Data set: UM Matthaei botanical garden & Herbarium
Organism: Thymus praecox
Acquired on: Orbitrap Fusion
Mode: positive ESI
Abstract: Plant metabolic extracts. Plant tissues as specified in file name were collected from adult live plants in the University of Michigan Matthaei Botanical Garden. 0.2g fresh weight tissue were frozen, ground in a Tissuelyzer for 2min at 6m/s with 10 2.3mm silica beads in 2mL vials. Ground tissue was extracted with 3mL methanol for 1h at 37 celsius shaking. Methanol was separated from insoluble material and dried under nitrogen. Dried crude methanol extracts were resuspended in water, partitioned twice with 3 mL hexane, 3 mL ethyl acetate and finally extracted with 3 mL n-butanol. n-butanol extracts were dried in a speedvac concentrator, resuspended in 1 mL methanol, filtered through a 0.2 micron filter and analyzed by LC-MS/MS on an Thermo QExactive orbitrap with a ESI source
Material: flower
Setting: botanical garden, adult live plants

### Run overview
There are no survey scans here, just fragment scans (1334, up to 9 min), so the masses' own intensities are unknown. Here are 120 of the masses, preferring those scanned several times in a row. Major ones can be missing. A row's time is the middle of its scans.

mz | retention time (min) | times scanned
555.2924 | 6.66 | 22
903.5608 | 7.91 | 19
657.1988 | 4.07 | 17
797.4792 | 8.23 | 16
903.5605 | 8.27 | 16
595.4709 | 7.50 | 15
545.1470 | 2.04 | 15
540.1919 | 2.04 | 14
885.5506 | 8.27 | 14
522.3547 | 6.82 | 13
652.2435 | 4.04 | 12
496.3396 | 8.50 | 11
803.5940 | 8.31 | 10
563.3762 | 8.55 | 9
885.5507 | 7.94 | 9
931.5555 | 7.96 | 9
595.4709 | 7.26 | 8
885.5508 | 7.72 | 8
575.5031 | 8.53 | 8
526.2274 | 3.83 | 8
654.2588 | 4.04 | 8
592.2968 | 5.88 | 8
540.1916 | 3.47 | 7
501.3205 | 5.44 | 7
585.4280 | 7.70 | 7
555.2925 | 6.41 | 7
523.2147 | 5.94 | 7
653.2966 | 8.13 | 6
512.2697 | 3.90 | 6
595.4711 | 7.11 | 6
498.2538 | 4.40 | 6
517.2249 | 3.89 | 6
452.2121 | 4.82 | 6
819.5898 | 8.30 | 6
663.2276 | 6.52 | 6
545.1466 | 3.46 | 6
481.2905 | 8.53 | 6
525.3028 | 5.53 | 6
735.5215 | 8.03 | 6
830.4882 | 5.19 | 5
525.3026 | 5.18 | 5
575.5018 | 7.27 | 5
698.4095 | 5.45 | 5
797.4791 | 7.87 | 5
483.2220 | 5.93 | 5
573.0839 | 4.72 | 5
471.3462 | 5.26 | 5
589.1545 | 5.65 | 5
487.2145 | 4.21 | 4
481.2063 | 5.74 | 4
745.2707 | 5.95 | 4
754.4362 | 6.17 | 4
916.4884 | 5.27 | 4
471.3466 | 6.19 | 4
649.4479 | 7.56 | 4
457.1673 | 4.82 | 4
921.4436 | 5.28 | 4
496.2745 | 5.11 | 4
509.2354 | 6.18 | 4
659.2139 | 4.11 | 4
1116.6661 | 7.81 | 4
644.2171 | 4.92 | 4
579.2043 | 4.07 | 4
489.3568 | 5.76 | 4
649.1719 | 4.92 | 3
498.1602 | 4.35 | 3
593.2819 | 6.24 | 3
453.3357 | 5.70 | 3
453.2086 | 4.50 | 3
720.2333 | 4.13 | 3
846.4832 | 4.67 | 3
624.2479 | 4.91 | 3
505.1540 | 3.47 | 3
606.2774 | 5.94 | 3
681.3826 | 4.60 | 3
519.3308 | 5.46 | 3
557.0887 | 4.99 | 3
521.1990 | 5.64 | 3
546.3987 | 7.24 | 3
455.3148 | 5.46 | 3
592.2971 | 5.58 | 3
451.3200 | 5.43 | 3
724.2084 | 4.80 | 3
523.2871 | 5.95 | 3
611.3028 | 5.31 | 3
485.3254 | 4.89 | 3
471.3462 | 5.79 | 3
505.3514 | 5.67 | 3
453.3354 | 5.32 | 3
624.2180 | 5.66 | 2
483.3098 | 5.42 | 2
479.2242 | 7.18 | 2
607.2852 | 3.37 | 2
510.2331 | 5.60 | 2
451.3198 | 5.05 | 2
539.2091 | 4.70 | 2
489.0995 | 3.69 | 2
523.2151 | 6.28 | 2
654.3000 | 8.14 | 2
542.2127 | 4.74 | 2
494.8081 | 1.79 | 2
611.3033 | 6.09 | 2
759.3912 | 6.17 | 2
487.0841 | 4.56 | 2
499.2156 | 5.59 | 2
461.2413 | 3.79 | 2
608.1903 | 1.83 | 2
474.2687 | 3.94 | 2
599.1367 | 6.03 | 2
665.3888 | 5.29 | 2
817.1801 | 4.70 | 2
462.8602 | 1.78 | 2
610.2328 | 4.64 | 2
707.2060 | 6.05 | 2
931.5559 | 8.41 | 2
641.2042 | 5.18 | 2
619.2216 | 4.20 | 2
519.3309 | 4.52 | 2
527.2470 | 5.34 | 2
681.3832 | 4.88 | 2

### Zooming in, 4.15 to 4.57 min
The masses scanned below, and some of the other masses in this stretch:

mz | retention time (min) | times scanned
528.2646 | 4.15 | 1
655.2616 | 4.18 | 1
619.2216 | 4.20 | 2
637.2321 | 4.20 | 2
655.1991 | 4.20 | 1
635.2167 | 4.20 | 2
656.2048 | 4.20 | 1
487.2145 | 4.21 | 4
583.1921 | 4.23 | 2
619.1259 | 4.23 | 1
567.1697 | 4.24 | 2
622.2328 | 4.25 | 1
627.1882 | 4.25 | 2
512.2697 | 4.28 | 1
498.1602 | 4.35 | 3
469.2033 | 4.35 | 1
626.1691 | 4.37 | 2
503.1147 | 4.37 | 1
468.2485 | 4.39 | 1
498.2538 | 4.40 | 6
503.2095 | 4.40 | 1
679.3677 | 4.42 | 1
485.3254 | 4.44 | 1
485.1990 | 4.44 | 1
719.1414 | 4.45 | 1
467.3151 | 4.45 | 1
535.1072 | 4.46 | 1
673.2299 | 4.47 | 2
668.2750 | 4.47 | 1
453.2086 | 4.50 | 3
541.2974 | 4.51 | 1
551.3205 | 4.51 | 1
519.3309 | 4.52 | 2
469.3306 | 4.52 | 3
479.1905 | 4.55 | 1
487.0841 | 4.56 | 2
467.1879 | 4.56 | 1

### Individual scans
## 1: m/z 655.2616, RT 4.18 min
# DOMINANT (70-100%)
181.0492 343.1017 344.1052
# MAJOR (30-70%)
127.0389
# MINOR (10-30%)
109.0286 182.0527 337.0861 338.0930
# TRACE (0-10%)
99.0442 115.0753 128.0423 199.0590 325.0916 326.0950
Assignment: C35H38F3N2O7+ fits the precursor's mass; [M+H]+ of C35H37F3N2O7. Structure not assigned.
Assigned peaks: 99.0442 = C5H7O2+; 115.0753 = C6H11O2+; 127.0389 = C6H7O3+; 181.0492 = C9H9O4+; 199.0590 = C9H11O5+

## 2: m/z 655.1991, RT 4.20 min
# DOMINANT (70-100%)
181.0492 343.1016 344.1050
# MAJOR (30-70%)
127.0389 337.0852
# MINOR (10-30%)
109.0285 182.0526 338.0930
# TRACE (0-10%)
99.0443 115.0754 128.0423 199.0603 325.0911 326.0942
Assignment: Best ion formula, uncertain: C31H36NaO14+.
Assigned peaks: 99.0443 = C5H7O2+; 109.0285 = C6H5O2+; 115.0754 = C6H11O2+; 127.0389 = C6H7O3+; 181.0492 = C9H9O4+; 199.0603 = C9H11O5+; 325.0911 = C15H17O8+; 337.0852 = C23H13O3+; 338.0930 = C23H14O3+•; 343.1016 = C15H19O9+; 344.1050 = C22H16O4+•

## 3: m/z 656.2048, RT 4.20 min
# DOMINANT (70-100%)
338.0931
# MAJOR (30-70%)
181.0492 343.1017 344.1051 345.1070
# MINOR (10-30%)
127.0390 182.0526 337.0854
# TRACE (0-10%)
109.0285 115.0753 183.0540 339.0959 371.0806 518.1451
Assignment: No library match. Formula: undetermined. By mass alone: 127.0390 C6H7O3+, 115.0753 C6H11O2+, 109.0285 C6H5O2+.

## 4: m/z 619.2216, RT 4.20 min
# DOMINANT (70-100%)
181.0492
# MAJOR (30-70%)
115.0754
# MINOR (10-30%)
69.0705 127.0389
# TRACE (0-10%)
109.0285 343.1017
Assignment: Best ion formula, uncertain: C27H39O16+. A better scan would help confirm this.
Assigned peaks: 69.0705 = C5H9+; 109.0285 = C6H5O2+; 115.0754 = C6H11O2+; 127.0389 = C6H7O3+; 181.0492 = C9H9O4+; 343.1017 = C15H19O9+

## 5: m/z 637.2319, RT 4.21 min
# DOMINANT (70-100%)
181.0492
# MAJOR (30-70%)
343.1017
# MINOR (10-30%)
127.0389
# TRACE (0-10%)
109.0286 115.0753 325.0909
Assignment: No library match. Tentative formulas, best first: C25H42NaO17+ 0.58; C27H41O17+ 0.41. Top candidate: [M+Na]+ of C25H42O17. Assuming C25H42NaO17+: assigned product ions: 343.1017 C15H19O9+, 325.0909 C15H17O8+, 181.0492 C9H9O4+, 127.0389 C6H7O3+, 115.0753 C6H11O2+, 109.0286 C6H5O2+.

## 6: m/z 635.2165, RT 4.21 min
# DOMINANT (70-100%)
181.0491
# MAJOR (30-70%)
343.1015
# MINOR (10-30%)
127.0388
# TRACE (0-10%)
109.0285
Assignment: Best ion formula, uncertain: C27H39O17+.
Assigned peaks: 109.0285 = C6H5O2+; 127.0388 = C6H7O3+; 181.0491 = C9H9O4+; 343.1015 = C15H19O9+

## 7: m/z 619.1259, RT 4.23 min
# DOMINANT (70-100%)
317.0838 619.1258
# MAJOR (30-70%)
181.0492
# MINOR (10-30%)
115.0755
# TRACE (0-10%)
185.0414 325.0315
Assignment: [M+Na]+ of C26H28O16; a weak lead is Quercetin 3-sambubioside, O=c1c(OC2OC(CO)C(O)C(O)C2OC2OCC(O)C(O)C2O)c(-c2ccc(O)c(O)c2)oc2cc(O)cc(O)c12 or something close to it.
Assigned peaks: 115.0755 = C6H11O2+; 181.0492 = C9H9O4+; 185.0414 = C6H10NaO5+; 317.0838 = C11H18NaO9+; 325.0315 = C15H10NaO7+; 619.1258 = C26H28NaO16+ precursor
Possible structures for C26H28O16 [M+Na]+ (probability): 0.29 Quercetin 3-sambubioside, O=c1c(OC2OC(CO)C(O)C(O)C2OC2OCC(O)C(O)C2O)c(-c2ccc(O)c(O)c2)oc2cc(O)cc(O)c12; 0.05 Quercetin-3-O-vicianoside, O=c1c(OC2OC(COC3OCC(O)C(O)C3O)C(O)C(O)C2O)c(-c2ccc(O)c(O)c2)oc2cc(O)cc(O)c12; 0.66 something else

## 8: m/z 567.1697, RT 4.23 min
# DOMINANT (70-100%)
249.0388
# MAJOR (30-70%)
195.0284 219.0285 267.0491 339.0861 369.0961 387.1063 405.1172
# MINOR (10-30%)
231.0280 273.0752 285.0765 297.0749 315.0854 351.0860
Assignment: Ion C26H31O14+, likely [M+H]+ of C26H30O14; structure open.
Assigned peaks: 195.0284 = C9H7O5+; 219.0285 = C11H7O5+; 231.0280 = C12H7O5+; 249.0388 = C12H9O6+; 267.0491 = C12H11O7+; 273.0752 = C15H13O5+; 285.0765 = C16H13O5+; 297.0749 = C17H13O5+; 315.0854 = C17H15O6+; 339.0861 = C19H15O6+; 369.0961 = C20H17O7+ loss of C6H14O7; 387.1063 = C20H19O8+ loss of C6H12O6; 405.1172 = C20H21O9+ loss of C6H10O5

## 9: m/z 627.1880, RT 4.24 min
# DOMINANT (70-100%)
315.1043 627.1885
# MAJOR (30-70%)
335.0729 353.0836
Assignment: Best ion formula, uncertain: C26H36NaO16+.
Assigned peaks: 315.1043 = C12H20NaO8+; 335.0729 = C14H16NaO8+; 353.0836 = C14H18NaO9+; 627.1885 = C26H36NaO16+ precursor

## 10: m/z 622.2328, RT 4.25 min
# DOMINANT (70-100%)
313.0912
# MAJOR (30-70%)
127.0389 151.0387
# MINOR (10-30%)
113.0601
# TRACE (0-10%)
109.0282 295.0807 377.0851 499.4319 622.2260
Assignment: Best ion formula, uncertain: C26H40NO16+.
Assigned peaks: 109.0282 = C6H5O2+; 113.0601 = C6H9O2+; 127.0389 = C6H7O3+; 151.0387 = C8H7O3+; 295.0807 = C14H15O7+; 313.0912 = C14H17O8+

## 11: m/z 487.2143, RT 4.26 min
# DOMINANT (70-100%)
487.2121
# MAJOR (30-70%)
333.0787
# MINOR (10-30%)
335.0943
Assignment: [M+Na]+ of C21H36O11; a weak lead is C=CC(C)(CCC=C(C)CO)OC1OC(COC2OCC(O)C(O)C2O)C(O)C(O)C1O or something close to it.
Assigned peaks: 333.0787 = C11H18NaO10+ loss of C10H18O; 335.0943 = C11H20NaO10+ loss of C10H16O; 487.2121 = C21H36NaO11+ precursor
Possible structures for C21H36O11 [M+Na]+ (probability): 0.17 C=CC(C)(CCC=C(C)CO)OC1OC(COC2OCC(O)C(O)C2O)C(O)C(O)C1O; 0.83 something else

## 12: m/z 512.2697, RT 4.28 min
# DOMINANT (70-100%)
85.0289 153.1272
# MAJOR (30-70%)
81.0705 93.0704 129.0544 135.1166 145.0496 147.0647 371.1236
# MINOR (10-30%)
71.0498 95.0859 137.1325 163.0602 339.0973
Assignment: Ion C22H42NO12+, likely [M+NH4]+ of C22H38O12; structure open.
Assigned peaks: 71.0498 = C4H7O+; 81.0705 = C6H9+; 85.0289 = C4H5O2+; 93.0704 = C7H9+; 95.0859 = C7H11+; 129.0544 = C6H9O3+; 135.1166 = C10H15+; 137.1325 = C10H17+; 145.0496 = C6H9O4+; 147.0647 = C6H11O4+; 153.1272 = C10H17O+; 163.0602 = C6H11O5+

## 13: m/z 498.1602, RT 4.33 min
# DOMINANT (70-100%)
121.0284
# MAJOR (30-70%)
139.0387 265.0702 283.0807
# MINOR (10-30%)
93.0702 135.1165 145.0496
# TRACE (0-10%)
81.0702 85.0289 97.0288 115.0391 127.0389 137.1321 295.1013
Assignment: Ion C22H28NO12+, likely [M+NH4]+ of C22H24O12; structure open.
Assigned peaks: 81.0702 = C6H9+; 85.0289 = C4H5O2+; 93.0702 = C7H9+; 97.0288 = C5H5O2+; 115.0391 = C5H7O3+; 121.0284 = C7H5O2+; 127.0389 = C6H7O3+; 135.1165 = C10H15+; 137.1321 = C10H17+; 139.0387 = C7H7O3+; 145.0496 = C6H9O4+; 265.0702 = C13H13O6+; 283.0807 = C13H15O7+; 295.1013 = C11H19O9+

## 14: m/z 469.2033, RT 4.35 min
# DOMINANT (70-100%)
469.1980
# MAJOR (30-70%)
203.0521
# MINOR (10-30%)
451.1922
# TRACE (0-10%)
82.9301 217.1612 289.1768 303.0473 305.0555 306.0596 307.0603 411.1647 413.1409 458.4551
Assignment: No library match. Formula: undetermined. Mass differences fit H2O to 451.1922, C4H8 to 413.1409.

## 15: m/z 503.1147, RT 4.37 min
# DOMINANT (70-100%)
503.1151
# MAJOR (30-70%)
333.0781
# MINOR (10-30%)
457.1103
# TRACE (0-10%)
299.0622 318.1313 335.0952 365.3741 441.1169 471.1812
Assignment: Elutes with scan 13, and together they fit one molecule, C22H24O12, as [M+NH4]+ there and [M+Na]+ here. The ion is then C22H24NaO12+.
Assigned peaks: 333.0781 = C11H18NaO10+ loss of C11H6O2; 441.1169 = C21H22NaO9+ loss of CH2O3; 457.1103 = C21H22NaO10+ loss of CH2O2; 503.1151 = C22H24NaO12+ precursor

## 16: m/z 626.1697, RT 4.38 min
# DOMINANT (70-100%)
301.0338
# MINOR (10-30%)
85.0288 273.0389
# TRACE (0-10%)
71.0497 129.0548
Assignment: Ion C27H32NO16+, likely [M+NH4]+ of C27H28O16; structure open.
Assigned peaks: 71.0497 = C4H7O+; 85.0288 = C4H5O2+; 129.0548 = C6H9O3+; 273.0389 = C14H9O6+; 301.0338 = C15H9O7+

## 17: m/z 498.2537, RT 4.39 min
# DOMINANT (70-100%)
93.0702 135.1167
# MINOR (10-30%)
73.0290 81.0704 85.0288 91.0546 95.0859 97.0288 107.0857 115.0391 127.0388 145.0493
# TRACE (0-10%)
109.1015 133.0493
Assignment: Ion C21H40NO12+, likely [M+NH4]+ of C21H36O12; structure open.
Assigned peaks: 73.0290 = C3H5O2+; 81.0704 = C6H9+; 85.0288 = C4H5O2+; 91.0546 = C7H7+; 93.0702 = C7H9+; 95.0859 = C7H11+; 97.0288 = C5H5O2+; 107.0857 = C8H11+; 109.1015 = C8H13+; 115.0391 = C5H7O3+; 127.0388 = C6H7O3+; 133.0493 = C5H9O4+; 135.1167 = C10H15+; 145.0493 = C6H9O4+

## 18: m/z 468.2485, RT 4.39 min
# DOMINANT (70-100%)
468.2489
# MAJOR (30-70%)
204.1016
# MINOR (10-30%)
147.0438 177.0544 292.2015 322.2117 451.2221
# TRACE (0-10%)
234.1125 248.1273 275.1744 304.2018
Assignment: Ion formula C26H34N3O5+; adduct and structure open.
Assigned peaks: 147.0438 = C9H7O2+; 177.0544 = C10H9O3+; 204.1016 = C12H14NO2+; 234.1125 = C13H16NO3+; 248.1273 = C14H18NO3+; 275.1744 = C16H23N2O2+ loss of C10H11NO3; 292.2015 = C16H26N3O2+ loss of C10H8O3; 304.2018 = C17H26N3O2+ loss of C9H8O3; 322.2117 = C17H28N3O3+ loss of C9H6O2; 451.2221 = C26H31N2O5+ loss of NH3; 468.2489 = C26H34N3O5+ precursor

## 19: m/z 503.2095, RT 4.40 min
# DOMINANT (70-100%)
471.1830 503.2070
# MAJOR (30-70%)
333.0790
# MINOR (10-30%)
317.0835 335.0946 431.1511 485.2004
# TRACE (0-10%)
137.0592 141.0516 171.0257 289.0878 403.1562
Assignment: Appears at about the same time as scan 17, and together they fit one molecule, C21H36O12, as [M+NH4]+ there and [M+Na]+ here. That would make the ion C21H36NaO12+.
Assigned peaks: 137.0592 = C8H9O2+; 141.0516 = C5H10NaO3+; 171.0257 = C5H8NaO5+; 289.0878 = C10H18NaO8+; 317.0835 = C11H18NaO9+ loss of C10H18O3; 333.0790 = C11H18NaO10+ loss of C10H18O2; 335.0946 = C11H20NaO10+ loss of C10H16O2; 403.1562 = C16H28NaO10+ loss of C5H8O2; 431.1511 = C17H28NaO11+ loss of C4H8O; 471.1830 = C20H32NaO11+ loss of CH4O; 485.2004 = C21H34NaO11+ loss of H2O; 503.2070 = C21H36NaO12+ precursor

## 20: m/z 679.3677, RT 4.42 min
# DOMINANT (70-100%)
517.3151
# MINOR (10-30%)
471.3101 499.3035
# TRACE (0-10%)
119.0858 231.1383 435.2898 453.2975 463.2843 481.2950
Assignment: Ion C36H55O12+, likely [M+H]+ of C36H54O12; structure open.
Assigned peaks: 119.0858 = C9H11+; 231.1383 = C15H19O2+; 435.2898 = C29H39O3+; 453.2975 = C29H41O4+; 471.3101 = C29H43O5+; 481.2950 = C30H41O5+ loss of C6H14O7; 499.3035 = C30H43O6+ loss of C6H12O6; 517.3151 = C30H45O7+ loss of C6H10O5

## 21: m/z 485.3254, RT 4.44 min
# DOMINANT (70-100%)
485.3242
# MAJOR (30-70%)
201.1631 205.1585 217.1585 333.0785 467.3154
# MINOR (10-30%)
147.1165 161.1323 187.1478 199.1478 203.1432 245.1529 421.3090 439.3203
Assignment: Ion formula C30H45O5+; adduct and structure open.
Assigned peaks: 147.1165 = C11H15+; 161.1323 = C12H17+; 187.1478 = C14H19+; 199.1478 = C15H19+; 201.1631 = C15H21+; 203.1432 = C14H19O+; 205.1585 = C14H21O+; 217.1585 = C15H21O+; 245.1529 = C16H21O2+; 421.3090 = C29H41O2+ loss of CH2O2 + H2O; 439.3203 = C29H43O3+ loss of CH2O2; 467.3154 = C30H43O4+ loss of H2O; 485.3242 = C30H45O5+ precursor

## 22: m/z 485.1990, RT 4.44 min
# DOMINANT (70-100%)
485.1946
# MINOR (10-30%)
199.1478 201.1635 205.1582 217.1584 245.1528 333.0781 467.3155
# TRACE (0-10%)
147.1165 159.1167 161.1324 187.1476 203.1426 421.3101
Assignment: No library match. Formula: undetermined. By mass alone: 161.1324 C12H17+, 159.1167 C12H15+, 147.1165 C11H15+.

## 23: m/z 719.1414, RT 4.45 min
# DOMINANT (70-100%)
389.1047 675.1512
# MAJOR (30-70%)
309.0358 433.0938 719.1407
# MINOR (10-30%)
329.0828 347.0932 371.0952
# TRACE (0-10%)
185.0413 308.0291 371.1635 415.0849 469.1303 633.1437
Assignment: Ion C30H32NaO19+, likely [M+Na]+ of C30H32O19; structure open.
Assigned peaks: 185.0413 = C6H10NaO5+; 309.0358 = C15H10NaO6+; 329.0828 = C12H18NaO9+; 347.0932 = C12H20NaO10+; 371.1635 = C25H23O3+; 389.1047 = C14H22NaO11+; 433.0938 = C15H22NaO13+; 469.1303 = C19H26NaO12+; 675.1512 = C29H32NaO17+ loss of CO2; 719.1407 = C30H32NaO19+ precursor

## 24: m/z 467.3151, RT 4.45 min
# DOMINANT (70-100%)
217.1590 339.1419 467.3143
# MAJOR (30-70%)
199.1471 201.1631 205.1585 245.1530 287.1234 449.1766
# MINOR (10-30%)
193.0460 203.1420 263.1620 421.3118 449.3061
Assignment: Ion formula C30H43O4+; adduct and structure open.
Assigned peaks: 199.1471 = C15H19+; 201.1631 = C15H21+; 203.1420 = C14H19O+; 205.1585 = C14H21O+; 217.1590 = C15H21O+; 245.1530 = C16H21O2+; 421.3118 = C29H41O2+ loss of CH2O2; 449.3061 = C30H41O3+ loss of H2O; 467.3143 = C30H43O4+ precursor

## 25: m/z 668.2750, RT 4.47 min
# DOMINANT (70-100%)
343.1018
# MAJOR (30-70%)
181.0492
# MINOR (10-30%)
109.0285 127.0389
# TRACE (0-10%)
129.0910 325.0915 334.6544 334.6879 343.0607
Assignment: Ion C28H46NO17+, likely [M+NH4]+ of C28H42O17; structure open. A better scan would help confirm this.
Assigned peaks: 109.0285 = C6H5O2+; 127.0389 = C6H7O3+; 129.0910 = C7H13O2+; 181.0492 = C9H9O4+; 325.0915 = C15H17O8+; 343.0607 = C21H11O5+; 343.1018 = C15H19O9+

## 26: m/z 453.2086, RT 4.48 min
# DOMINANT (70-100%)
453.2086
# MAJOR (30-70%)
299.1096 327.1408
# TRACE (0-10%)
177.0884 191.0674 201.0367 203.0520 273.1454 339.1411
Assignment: Ion C21H34NaO9+, likely [M+Na]+ of C21H34O9; structure open.
Assigned peaks: 177.0884 = C9H14NaO2+; 191.0674 = C9H12NaO3+; 201.0367 = C6H10NaO6+; 203.0520 = C6H12NaO6+; 273.1454 = C15H22NaO3+ loss of C6H12O6; 299.1096 = C12H20NaO7+ loss of C9H14O2; 327.1408 = C14H24NaO7+ loss of C7H10O2; 339.1411 = C15H24NaO7+ loss of C6H10O2; 453.2086 = C21H34NaO9+ precursor

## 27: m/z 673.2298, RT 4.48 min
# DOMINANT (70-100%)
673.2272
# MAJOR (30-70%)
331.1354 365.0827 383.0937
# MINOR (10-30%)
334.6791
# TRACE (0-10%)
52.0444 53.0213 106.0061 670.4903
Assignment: Appears at about the same time as scan 25, and the two masses fit one molecule, C28H42O17, as [M+NH4]+ there and [M+Na]+ here. That would make the ion C28H42NaO17+.
Assigned peaks: 331.1354 = C13H24NaO8+; 365.0827 = C15H18NaO9+; 383.0937 = C15H20NaO10+; 673.2272 = C28H42NaO17+ precursor

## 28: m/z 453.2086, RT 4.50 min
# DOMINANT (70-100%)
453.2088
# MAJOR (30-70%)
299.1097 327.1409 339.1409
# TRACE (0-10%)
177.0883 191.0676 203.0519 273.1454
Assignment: Ion C21H34NaO9+, likely [M+Na]+ of C21H34O9; structure open.
Assigned peaks: 177.0883 = C9H14NaO2+; 191.0676 = C9H12NaO3+; 203.0519 = C6H12NaO6+; 273.1454 = C15H22NaO3+ loss of C6H12O6; 299.1097 = C12H20NaO7+ loss of C9H14O2; 327.1409 = C14H24NaO7+ loss of C7H10O2; 339.1409 = C15H24NaO7+ loss of C6H10O2; 453.2088 = C21H34NaO9+ precursor

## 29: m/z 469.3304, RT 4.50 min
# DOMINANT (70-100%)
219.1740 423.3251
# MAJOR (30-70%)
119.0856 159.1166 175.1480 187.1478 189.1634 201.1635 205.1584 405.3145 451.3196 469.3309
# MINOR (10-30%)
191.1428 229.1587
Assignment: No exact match. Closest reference: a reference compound, C=C(C)C1CCC2(C(=O)O)CCC3(C)C(CCC4C5(C)CCC(=O)C(C)(C)C5C(O)CC43C)C12 ([M+H]+ 471.3469), shifted by -2.0157 (-H2). Formula C30H44O4, [M+H]+. The link is tentative.
Assigned peaks: 119.0856 = C9H11+; 159.1166 = C12H15+; 175.1480 = C13H19+; 187.1478 = C14H19+; 189.1634 = C14H21+; 191.1428 = C13H19O+; 201.1635 = C15H21+; 205.1584 = C14H21O+; 219.1740 = C15H23O+; 229.1587 = C16H21O+; 405.3145 = C29H41O+ loss of CH2O2 + H2O; 451.3196 = C30H43O3+ loss of H2O; 469.3309 = C30H45O4+ precursor

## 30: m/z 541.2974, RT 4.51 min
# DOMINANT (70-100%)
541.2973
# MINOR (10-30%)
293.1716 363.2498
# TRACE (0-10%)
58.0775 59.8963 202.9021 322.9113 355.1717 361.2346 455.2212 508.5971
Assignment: Ion C26H46NaO10+, likely [M+Na]+ of C26H46O10; structure open.
Assigned peaks: 293.1716 = C15H26NaO4+; 355.1717 = C16H28NaO7+ loss of C10H18O3; 361.2346 = C20H34NaO4+ loss of C6H12O6; 363.2498 = C20H36NaO4+ loss of C6H10O6; 541.2973 = C26H46NaO10+ precursor

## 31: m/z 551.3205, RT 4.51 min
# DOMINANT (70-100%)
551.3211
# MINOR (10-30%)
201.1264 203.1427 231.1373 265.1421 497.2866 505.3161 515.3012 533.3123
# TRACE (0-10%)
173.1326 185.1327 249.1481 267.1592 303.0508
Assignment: Ion C30H47O9+, likely [M+H]+ of C30H46O9; structure open.
Assigned peaks: 173.1326 = C13H17+; 185.1327 = C14H17+; 201.1264 = C14H17O+; 203.1427 = C14H19O+; 231.1373 = C15H19O2+; 249.1481 = C15H21O3+; 265.1421 = C15H21O4+; 267.1592 = C15H23O4+; 303.0508 = C15H11O7+; 505.3161 = C29H45O7+ loss of CH2O2; 515.3012 = C30H43O7+ loss of 2 H2O; 533.3123 = C30H45O8+ loss of H2O; 551.3211 = C30H47O9+ precursor

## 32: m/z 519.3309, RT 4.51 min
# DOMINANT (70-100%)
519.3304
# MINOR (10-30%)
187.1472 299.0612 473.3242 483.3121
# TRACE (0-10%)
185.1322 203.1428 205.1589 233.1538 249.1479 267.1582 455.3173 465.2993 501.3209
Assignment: Ion C30H47O7+, likely [M+H]+ of C30H46O7; structure open.
Assigned peaks: 185.1322 = C14H17+; 187.1472 = C14H19+; 203.1428 = C14H19O+; 205.1589 = C14H21O+; 233.1538 = C15H21O2+; 249.1479 = C15H21O3+; 267.1582 = C15H23O4+; 455.3173 = C29H43O4+ loss of CH2O2 + H2O; 465.2993 = C30H41O4+ loss of 3 H2O; 473.3242 = C29H45O5+ loss of CH2O2; 483.3121 = C30H43O5+ loss of 2 H2O; 501.3209 = C30H45O6+ loss of H2O; 519.3304 = C30H47O7+ precursor
Possible structures for C30H46O7 [M+H]+ (probability): 0.07 Corosin, CC1CCC2(C(=O)O)CCC3(C)C(=CCC4C5(C)CC(O)C(O)C(C)(C(=O)O)C5CCC43C)C2C1(C)O; 0.04 CC1(C)CCC2(C(=O)O)CCC3(C)C(=CCC4C5(C)CC(O)C(O)C(C)(C(=O)O)C5CCC43C)C2C1O; 0.04 Presenegenin, CC1(C)CCC2(C(=O)O)CCC3(CO)C(=CCC4C5(C)CC(O)C(O)C(C)(C(=O)O)C5CCC43C)C2C1; 0.03 CC1(C)CCC2(C(=O)O)CCC3(C)C(=CC(=O)C4C5(C)CC(O)C(O)C(C)(CO)C5CCC43C)C2C1O; 0.82 something else

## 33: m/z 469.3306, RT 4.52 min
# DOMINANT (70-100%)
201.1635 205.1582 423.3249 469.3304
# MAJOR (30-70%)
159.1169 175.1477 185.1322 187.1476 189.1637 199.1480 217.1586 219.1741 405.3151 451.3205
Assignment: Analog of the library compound (C=C(C)C1CCC2(C(=O)O)CCC3(C)C(CCC4C5(C)CCC(=O)C(C)(C)C5C(O)CC43C)C12); mass difference -2.0157, -H2. Likely C30H44O4, observed as [M+H]+. The scaffold is a hypothesis.
Assigned peaks: 159.1169 = C12H15+; 175.1477 = C13H19+; 185.1322 = C14H17+; 187.1476 = C14H19+; 189.1637 = C14H21+; 199.1480 = C15H19+; 201.1635 = C15H21+; 205.1582 = C14H21O+; 217.1586 = C15H21O+; 219.1741 = C15H23O+; 405.3151 = C29H41O+ loss of CH2O2 + H2O; 451.3205 = C30H43O3+ loss of H2O; 469.3304 = C30H45O4+ precursor

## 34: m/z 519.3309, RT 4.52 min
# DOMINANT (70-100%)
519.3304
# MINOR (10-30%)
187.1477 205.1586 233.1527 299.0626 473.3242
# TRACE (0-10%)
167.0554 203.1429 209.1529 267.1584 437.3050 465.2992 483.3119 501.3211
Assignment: Ion formula C30H47O7+; adduct and structure open.
Assigned peaks: 167.0554 = C5H11O6+; 187.1477 = C14H19+; 203.1429 = C14H19O+; 205.1586 = C14H21O+; 209.1529 = C13H21O2+; 233.1527 = C15H21O2+; 267.1584 = C15H23O4+; 437.3050 = C29H41O3+; 465.2992 = C30H41O4+ loss of 3 H2O; 473.3242 = C29H45O5+ loss of CH2O2; 483.3119 = C30H43O5+ loss of 2 H2O; 501.3211 = C30H45O6+ loss of H2O; 519.3304 = C30H47O7+ precursor

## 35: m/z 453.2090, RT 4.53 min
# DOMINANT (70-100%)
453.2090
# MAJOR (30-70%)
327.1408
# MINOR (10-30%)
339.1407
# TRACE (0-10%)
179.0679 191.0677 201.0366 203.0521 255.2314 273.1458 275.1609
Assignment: Ion C21H34NaO9+, likely [M+Na]+ of C21H34O9; structure open.
Assigned peaks: 179.0679 = C8H12NaO3+; 191.0677 = C9H12NaO3+; 201.0366 = C6H10NaO6+; 203.0521 = C6H12NaO6+; 255.2314 = C16H31O2+ loss of C5H3NaO7; 273.1458 = C15H22NaO3+ loss of C6H12O6; 275.1609 = C15H24NaO3+ loss of C6H10O6; 327.1408 = C14H24NaO7+ loss of C7H10O2; 339.1407 = C15H24NaO7+ loss of C6H10O2; 453.2090 = C21H34NaO9+ precursor

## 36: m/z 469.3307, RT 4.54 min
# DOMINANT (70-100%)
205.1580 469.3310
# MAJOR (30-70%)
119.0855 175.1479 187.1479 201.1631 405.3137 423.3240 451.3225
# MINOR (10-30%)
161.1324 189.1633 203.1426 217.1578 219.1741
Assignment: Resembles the [M+H]+ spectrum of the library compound (C=C(C)C1CCC2(C(=O)O)CCC3(C)C(CCC4C5(C)CCC(=O)C(C)(C)C5C(O)CC43C)C12, m/z 471.3469); the precursor differs by -H2. Ion C30H45O4+, neutral C30H44O4. The link is tentative.
Assigned peaks: 119.0855 = C9H11+; 161.1324 = C12H17+; 175.1479 = C13H19+; 187.1479 = C14H19+; 189.1633 = C14H21+; 201.1631 = C15H21+; 203.1426 = C14H19O+; 205.1580 = C14H21O+; 217.1578 = C15H21O+; 219.1741 = C15H23O+; 405.3137 = C29H41O+ loss of CH2O2 + H2O; 451.3225 = C30H43O3+ loss of H2O; 469.3310 = C30H45O4+ precursor

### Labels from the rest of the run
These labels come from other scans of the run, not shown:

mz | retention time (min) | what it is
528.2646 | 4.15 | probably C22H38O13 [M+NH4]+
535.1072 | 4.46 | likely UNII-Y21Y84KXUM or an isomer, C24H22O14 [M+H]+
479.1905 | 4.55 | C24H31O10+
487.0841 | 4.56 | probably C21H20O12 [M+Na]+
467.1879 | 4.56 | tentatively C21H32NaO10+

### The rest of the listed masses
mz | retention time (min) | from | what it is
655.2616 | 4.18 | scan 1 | probably C35H37F3N2O7 [M+H]+
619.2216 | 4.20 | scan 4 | tentatively C27H39O16+
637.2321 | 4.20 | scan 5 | unlabelled
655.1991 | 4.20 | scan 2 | tentatively C31H36NaO14+
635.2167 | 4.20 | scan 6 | tentatively C27H39O17+
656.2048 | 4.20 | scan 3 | unlabelled
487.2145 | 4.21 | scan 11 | tentatively C=CC(C)(CCC=C(C)CO)OC1OC(COC2OCC(O)C(O)C2O)C(O)C(O)C1O or an isomer, C21H36O11 [M+Na]+
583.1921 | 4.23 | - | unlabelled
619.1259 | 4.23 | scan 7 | tentatively Quercetin 3-sambubioside or an isomer, C26H28O16 [M+Na]+
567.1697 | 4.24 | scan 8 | probably C26H30O14 [M+H]+
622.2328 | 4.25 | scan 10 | tentatively C26H40NO16+
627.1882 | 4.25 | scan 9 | tentatively C26H36NaO16+
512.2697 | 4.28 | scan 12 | probably C22H38O12 [M+NH4]+
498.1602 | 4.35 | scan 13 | probably C22H24O12 [M+NH4]+
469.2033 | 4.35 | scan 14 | unlabelled
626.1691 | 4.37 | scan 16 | probably C27H28O16 [M+NH4]+
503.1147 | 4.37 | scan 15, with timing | probably [M+Na]+ of the molecule that gives 498.1602 (C22H24O12)
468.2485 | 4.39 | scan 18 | C26H34N3O5+
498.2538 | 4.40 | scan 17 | probably C21H36O12 [M+NH4]+
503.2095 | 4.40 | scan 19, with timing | probably [M+Na]+ of the molecule that gives 498.2538 (C21H36O12)
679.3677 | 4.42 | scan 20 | probably C36H54O12 [M+H]+
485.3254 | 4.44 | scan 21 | C30H45O5+
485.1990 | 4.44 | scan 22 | unlabelled
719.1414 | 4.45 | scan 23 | probably C30H32O19 [M+Na]+
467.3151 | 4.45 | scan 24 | C30H43O4+
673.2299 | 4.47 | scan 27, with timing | probably [M+Na]+ of the molecule that gives 668.2750 (C28H42O17)
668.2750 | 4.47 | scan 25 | probably C28H42O17 [M+NH4]+
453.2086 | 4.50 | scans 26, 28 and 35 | probably C21H34O9 [M+Na]+
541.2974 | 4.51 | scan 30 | probably C26H46O10 [M+Na]+
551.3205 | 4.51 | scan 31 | probably C30H46O9 [M+H]+
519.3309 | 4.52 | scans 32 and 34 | probably C30H46O7 [M+H]+
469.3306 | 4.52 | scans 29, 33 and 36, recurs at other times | probably C30H44O4 [M+H]+ (perhaps background, or a peak's tail)

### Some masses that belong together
- At 4.35 min, 2 masses probably come from one molecule, C22H24O12: 498.1602 [M+NH4]+ and 503.1147 [M+Na]+.
- At 4.40 min, 2 masses probably come from one molecule, C21H36O12: 498.2538 [M+NH4]+ and 503.2095 [M+Na]+.
- At 4.47 min, 2 masses probably come from one molecule, C28H42O17: 668.2750 [M+NH4]+ and 673.2299 [M+Na]+.